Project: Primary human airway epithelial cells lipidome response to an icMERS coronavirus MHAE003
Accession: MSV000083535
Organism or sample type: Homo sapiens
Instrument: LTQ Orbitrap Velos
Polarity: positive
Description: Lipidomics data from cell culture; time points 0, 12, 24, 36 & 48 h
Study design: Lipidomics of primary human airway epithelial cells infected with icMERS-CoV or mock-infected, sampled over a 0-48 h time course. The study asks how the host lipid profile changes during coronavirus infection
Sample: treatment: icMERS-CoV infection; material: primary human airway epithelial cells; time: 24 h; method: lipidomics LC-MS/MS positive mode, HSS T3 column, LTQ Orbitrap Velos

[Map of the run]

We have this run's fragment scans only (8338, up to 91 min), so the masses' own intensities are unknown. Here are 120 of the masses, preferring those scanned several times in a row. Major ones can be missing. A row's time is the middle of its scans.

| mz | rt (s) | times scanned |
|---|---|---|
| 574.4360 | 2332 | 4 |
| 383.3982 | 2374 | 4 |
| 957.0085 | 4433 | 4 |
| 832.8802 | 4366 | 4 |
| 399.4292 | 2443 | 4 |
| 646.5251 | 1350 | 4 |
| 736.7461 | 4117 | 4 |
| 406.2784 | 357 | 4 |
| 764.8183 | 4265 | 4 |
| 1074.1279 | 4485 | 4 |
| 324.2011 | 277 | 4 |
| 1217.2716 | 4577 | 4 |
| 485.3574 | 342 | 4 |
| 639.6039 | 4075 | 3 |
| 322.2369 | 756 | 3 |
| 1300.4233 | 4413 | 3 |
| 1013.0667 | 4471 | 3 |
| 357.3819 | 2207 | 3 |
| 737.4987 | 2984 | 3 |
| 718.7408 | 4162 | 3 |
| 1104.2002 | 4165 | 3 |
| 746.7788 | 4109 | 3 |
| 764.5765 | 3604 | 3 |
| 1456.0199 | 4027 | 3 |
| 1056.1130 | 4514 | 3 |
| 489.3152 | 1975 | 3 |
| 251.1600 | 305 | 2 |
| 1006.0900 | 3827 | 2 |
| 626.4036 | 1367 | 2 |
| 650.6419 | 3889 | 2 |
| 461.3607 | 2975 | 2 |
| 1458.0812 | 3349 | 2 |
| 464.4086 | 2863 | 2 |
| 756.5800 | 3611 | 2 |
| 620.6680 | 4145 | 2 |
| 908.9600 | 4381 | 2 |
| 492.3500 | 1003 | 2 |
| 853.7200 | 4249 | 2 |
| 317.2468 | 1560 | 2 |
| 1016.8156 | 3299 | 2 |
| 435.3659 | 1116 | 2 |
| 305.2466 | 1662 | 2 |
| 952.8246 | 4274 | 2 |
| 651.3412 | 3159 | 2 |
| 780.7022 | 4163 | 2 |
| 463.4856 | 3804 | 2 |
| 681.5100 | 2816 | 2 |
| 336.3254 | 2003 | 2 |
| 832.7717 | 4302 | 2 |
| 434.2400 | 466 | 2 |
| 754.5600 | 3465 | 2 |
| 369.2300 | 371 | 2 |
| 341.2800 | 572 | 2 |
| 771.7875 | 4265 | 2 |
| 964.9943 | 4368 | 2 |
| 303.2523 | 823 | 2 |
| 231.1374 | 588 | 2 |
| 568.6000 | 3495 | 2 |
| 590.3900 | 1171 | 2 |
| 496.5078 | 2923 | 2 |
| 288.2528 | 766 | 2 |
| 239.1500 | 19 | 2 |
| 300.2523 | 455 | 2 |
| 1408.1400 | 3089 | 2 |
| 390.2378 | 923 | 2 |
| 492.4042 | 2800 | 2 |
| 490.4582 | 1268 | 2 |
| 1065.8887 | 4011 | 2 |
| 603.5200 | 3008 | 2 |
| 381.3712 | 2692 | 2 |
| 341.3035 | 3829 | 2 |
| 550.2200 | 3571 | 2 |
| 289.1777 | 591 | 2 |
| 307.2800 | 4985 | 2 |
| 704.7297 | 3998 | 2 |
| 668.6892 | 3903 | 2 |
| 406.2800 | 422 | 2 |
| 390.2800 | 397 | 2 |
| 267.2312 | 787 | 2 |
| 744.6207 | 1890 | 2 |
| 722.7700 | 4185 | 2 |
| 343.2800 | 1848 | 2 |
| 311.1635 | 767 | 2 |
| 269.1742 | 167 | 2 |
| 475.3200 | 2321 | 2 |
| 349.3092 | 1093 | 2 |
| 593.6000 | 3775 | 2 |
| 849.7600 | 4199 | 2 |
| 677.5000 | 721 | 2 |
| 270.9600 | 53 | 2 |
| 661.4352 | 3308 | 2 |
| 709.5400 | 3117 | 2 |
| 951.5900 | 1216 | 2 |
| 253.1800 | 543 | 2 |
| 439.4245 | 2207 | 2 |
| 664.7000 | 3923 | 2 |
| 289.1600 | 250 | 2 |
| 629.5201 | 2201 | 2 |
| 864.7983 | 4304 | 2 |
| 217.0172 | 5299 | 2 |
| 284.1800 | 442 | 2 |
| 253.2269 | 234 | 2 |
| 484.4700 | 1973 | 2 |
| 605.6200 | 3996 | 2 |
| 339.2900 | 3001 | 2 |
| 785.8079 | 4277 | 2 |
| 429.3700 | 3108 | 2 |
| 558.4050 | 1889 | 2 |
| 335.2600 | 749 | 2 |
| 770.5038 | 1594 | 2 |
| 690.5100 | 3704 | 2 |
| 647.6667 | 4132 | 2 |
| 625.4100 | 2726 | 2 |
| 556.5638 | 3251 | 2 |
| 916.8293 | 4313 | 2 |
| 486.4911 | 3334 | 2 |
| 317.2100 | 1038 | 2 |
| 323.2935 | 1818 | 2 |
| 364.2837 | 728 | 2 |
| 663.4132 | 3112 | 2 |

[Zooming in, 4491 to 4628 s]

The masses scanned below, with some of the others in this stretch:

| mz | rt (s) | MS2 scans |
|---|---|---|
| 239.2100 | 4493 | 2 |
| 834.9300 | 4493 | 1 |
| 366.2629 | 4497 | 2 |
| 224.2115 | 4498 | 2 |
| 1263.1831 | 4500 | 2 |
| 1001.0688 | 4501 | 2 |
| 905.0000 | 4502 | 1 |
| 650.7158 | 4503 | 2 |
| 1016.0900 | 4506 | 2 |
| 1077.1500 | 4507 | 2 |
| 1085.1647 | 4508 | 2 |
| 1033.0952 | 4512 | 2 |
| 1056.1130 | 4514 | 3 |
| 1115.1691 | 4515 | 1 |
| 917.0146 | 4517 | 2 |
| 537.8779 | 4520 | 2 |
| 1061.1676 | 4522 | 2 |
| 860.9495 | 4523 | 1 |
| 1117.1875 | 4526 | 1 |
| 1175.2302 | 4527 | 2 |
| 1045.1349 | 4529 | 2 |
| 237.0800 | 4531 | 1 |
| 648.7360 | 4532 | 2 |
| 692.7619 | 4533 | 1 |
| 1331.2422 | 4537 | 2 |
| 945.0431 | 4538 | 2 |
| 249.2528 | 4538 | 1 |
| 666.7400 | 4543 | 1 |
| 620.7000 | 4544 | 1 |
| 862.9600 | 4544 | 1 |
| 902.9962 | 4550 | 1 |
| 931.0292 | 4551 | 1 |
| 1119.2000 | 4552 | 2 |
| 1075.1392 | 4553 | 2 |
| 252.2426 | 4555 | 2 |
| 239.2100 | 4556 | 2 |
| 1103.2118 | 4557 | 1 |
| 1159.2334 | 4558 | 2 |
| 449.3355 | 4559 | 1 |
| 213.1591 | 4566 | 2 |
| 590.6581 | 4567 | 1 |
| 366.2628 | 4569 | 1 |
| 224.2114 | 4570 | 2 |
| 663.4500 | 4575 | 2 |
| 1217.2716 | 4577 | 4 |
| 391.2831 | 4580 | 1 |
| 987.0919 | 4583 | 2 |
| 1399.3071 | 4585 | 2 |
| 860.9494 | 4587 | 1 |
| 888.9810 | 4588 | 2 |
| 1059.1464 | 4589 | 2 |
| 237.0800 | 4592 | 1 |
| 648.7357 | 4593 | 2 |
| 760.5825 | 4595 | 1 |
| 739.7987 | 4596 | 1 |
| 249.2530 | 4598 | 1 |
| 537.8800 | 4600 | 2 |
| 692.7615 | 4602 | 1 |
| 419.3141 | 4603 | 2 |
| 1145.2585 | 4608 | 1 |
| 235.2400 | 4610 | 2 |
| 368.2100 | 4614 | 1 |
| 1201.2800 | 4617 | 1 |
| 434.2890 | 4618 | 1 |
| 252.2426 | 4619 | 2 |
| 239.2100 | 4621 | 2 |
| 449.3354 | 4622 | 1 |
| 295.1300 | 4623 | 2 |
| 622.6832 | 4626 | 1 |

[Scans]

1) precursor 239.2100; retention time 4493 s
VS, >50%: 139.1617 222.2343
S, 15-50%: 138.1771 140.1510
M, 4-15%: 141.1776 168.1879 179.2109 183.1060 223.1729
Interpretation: Ion formula C14H27N2O+; adduct and structure open. A better scan would help confirm this. Much of the strong signal is not assigned to this ion.

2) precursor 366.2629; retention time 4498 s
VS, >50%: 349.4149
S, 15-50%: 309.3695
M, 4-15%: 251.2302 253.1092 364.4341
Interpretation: Best ion formula, uncertain: C21H36NO4+. Much of the strong signal is not assigned to this ion.

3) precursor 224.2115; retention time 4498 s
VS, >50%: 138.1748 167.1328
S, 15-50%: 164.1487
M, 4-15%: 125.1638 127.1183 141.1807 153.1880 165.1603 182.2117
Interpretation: Ion formula C13H26N3+; adduct and structure open. A better scan would help confirm this. Much of the strong signal is not assigned to this ion.

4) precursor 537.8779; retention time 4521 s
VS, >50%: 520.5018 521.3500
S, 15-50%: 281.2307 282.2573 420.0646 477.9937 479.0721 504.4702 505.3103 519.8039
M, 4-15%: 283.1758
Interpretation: Reads as inorganic or metal-containing ion. A better scan would help confirm this.

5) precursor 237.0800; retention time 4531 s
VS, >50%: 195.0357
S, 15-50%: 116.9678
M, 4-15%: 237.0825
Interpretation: Reads as inorganic or metal-containing ion.

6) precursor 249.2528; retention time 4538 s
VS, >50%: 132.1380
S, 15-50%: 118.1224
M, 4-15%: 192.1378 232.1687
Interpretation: Fragments with one fitting formula: 132.1380 C7H18NO+, 118.1224 C6H16NO+. Formula: undetermined. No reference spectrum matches.

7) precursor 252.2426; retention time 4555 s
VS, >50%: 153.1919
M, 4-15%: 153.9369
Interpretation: Ion formula C15H30N3+; adduct and structure open. A better scan would help confirm this. Much of the strong signal is not assigned to this ion.

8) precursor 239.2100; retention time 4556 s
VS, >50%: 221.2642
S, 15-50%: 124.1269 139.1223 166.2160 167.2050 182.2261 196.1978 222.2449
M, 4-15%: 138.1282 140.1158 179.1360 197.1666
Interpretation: Ion formula C14H27N2O+; adduct and structure open. A better scan would help confirm this. Much of the strong signal is not assigned to this ion.

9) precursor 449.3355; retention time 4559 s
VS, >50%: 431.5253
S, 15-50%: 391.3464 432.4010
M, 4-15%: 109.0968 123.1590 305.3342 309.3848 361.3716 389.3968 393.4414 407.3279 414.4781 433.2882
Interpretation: Best ion formula, uncertain: C26H45N2O4+. A better scan would help confirm this. Much of the strong signal is not assigned to this ion.

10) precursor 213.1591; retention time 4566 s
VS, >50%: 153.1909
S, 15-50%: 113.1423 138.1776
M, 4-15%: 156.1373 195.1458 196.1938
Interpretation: Best ion formula, uncertain: C11H21N2O2+. A better scan would help confirm this. Much of the strong signal is not assigned to this ion.

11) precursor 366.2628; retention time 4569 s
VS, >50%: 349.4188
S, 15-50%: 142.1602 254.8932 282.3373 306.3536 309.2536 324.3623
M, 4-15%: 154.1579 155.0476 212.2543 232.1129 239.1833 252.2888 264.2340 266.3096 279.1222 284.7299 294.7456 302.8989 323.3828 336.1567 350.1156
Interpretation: Best ion formula, uncertain: C21H36NO4+. A better scan would help confirm this. Much of the strong signal is not assigned to this ion.

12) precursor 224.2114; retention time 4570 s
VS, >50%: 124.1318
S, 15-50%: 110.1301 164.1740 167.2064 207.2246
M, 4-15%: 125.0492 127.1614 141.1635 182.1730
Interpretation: Ion formula C13H26N3+; adduct and structure open. A better scan would help confirm this. Much of the strong signal is not assigned to this ion.

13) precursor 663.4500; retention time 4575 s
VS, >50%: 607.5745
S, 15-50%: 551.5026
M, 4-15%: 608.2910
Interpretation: Ion formula C42H64O4P+; adduct and structure open. A better scan would help confirm this. Much of the strong signal is not assigned to this ion.

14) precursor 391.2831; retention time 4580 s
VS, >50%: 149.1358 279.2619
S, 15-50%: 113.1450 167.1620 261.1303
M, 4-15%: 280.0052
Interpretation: Best ion formula, uncertain: C24H39O4+. A better scan would help confirm this. Much of the strong signal is not assigned to this ion.

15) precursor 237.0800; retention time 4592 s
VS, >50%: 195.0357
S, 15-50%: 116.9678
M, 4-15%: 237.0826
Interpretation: Reads as inorganic or metal-containing ion.

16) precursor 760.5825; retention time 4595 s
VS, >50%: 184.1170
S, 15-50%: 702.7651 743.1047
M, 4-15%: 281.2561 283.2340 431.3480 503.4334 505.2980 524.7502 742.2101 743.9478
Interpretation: Best ion formula, uncertain: C42H83NO8P+. A better scan would help confirm this. Much of the strong signal is not assigned to this ion.

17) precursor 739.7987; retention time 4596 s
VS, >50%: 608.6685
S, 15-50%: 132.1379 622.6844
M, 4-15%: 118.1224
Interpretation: Fragments with one fitting formula: 132.1379 C7H18NO+, 118.1224 C6H16NO+. Formula: undetermined. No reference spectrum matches.

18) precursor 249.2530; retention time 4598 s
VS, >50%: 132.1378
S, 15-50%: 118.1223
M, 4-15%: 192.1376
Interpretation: Fragments with one fitting formula: 132.1378 C7H18NO+, 118.1223 C6H16NO+. Formula: undetermined. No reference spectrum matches.

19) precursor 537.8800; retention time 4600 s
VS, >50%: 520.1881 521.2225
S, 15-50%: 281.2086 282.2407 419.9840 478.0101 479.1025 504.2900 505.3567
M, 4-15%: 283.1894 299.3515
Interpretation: Reads as inorganic or metal-containing ion. A better scan would help confirm this.

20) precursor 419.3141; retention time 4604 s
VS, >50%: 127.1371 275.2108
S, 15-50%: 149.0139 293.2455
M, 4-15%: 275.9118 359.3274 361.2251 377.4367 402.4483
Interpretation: Best ion formula, uncertain: C26H43O4+. Much of the strong signal is not assigned to this ion.

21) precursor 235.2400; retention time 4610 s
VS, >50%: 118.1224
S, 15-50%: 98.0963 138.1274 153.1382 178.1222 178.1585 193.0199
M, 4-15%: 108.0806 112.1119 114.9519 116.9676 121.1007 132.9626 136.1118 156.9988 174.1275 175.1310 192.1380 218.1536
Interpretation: The ion at 118.1224 would be the monomer if this is a proton-bound dimer. Formula: undetermined. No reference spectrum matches.

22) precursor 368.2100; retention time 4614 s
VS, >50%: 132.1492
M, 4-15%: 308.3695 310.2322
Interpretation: Fragments with one fitting formula: 132.1492 C6H18N3+. Candidate ion formulas, none certain: C25H26N3+ 0.22. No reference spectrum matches.

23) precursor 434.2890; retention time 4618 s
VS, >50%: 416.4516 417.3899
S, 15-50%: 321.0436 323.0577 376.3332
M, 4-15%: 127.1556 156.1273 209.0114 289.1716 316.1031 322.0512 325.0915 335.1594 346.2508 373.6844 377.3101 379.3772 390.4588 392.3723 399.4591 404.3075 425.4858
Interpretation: Best ion formula, uncertain: C25H40NO5+. Much of the strong signal is not assigned to this ion.

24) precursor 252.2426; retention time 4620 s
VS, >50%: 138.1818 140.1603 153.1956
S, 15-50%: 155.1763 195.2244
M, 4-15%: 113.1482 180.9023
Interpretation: Ion formula C15H30N3+; adduct and structure open. A better scan would help confirm this. Much of the strong signal is not assigned to this ion.

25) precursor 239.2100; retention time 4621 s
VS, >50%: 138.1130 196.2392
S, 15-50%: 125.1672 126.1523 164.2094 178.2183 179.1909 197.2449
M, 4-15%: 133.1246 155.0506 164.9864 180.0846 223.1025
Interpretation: Ion formula C14H27N2O+; adduct and structure open. A better scan would help confirm this. Much of the strong signal is not assigned to this ion.

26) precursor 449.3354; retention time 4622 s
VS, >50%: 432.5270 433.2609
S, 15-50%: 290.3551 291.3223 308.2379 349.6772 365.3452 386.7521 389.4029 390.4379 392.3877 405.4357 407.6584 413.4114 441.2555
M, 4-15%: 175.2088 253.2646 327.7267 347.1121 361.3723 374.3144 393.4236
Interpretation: Best ion formula, uncertain: C26H45N2O4+. A better scan would help confirm this. Much of the strong signal is not assigned to this ion.

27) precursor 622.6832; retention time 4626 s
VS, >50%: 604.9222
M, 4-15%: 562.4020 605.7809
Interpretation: Best ion formula, uncertain: C42H88NO+. A better scan would help confirm this.

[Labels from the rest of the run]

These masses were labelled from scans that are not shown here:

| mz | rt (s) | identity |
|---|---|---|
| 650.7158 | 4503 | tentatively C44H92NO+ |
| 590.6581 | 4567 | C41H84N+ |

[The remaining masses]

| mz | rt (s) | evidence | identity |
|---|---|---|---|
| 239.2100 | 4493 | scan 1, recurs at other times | probably C14H27N2O+ (the spectrum may be mixed) (perhaps background, or a peak's tail) |
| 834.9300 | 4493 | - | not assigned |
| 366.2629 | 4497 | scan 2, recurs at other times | tentatively C21H36NO4+ (the spectrum may be mixed) (perhaps background, or a peak's tail) |
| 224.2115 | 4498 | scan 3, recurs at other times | probably C13H26N3+ (the spectrum may be mixed) (perhaps background, or a peak's tail) |
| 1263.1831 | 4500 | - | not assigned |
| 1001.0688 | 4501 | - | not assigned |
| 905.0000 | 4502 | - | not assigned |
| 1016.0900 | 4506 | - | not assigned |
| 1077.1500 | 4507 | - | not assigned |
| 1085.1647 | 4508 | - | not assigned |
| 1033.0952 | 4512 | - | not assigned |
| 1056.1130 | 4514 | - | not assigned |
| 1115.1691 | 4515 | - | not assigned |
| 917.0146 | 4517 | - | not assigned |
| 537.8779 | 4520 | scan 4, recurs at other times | probably an inorganic or metal-containing ion (perhaps background, or a peak's tail) |
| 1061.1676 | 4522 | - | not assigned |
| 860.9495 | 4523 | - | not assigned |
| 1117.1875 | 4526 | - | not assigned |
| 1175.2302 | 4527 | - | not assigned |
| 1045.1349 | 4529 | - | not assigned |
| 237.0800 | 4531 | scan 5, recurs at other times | probably an inorganic or metal-containing ion (perhaps background, or a peak's tail) |
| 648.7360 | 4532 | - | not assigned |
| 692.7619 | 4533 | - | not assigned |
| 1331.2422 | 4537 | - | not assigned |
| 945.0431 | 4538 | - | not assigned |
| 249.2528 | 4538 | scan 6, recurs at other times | not assigned (perhaps background, or a peak's tail) |
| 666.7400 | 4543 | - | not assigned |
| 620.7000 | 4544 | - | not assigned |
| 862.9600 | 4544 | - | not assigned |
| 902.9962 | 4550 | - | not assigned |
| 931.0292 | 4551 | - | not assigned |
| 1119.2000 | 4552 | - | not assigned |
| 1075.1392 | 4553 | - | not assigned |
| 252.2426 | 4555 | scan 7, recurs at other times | probably C15H30N3+ (the spectrum may be mixed) (perhaps background, or a peak's tail) |
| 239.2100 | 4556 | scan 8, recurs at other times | probably C14H27N2O+ (the spectrum may be mixed) (perhaps background, or a peak's tail) |
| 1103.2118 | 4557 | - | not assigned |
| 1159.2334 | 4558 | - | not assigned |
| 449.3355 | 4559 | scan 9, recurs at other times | tentatively C26H45N2O4+ (the spectrum may be mixed) (perhaps background, or a peak's tail) |
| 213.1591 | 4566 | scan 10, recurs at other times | tentatively C11H21N2O2+ (the spectrum may be mixed) (perhaps background, or a peak's tail) |
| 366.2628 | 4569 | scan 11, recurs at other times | tentatively C21H36NO4+ (the spectrum may be mixed) (perhaps background, or a peak's tail) |
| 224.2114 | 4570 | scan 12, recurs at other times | probably C13H26N3+ (the spectrum may be mixed) (perhaps background, or a peak's tail) |
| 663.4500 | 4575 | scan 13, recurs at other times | probably C42H64O4P+ (the spectrum may be mixed) (perhaps background, or a peak's tail) |
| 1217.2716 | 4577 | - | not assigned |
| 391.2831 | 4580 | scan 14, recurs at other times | tentatively C24H39O4+ (the spectrum may be mixed) (perhaps background, or a peak's tail) |
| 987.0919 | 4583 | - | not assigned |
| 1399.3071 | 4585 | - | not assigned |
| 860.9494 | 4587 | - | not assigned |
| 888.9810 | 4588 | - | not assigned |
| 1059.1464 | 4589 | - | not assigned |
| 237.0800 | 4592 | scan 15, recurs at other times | probably an inorganic or metal-containing ion (perhaps background, or a peak's tail) |
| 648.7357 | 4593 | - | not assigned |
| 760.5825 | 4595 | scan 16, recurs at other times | tentatively C42H83NO8P+ (the spectrum may be mixed) (perhaps background, or a peak's tail) |
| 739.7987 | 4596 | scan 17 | not assigned |
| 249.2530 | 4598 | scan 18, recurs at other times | not assigned (perhaps background, or a peak's tail) |
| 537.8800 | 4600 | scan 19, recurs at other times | probably an inorganic or metal-containing ion (perhaps background, or a peak's tail) |
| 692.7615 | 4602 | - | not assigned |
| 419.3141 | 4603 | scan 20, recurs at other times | tentatively C26H43O4+ (the spectrum may be mixed) (perhaps background, or a peak's tail) |
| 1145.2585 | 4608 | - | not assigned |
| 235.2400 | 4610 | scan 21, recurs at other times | not assigned (perhaps background, or a peak's tail) |
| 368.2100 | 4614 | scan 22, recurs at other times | not assigned (perhaps background, or a peak's tail) |
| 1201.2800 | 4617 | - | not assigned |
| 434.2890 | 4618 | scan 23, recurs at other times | tentatively C25H40NO5+ (the spectrum may be mixed) (perhaps background, or a peak's tail) |
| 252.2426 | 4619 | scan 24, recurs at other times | probably C15H30N3+ (the spectrum may be mixed) (perhaps background, or a peak's tail) |
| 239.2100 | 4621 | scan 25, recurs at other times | probably C14H27N2O+ (the spectrum may be mixed) (perhaps background, or a peak's tail) |
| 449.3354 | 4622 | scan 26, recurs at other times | tentatively C26H45N2O4+ (the spectrum may be mixed) (perhaps background, or a peak's tail) |
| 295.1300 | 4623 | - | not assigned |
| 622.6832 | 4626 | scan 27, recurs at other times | tentatively C42H88NO+ (perhaps background, or a peak's tail) |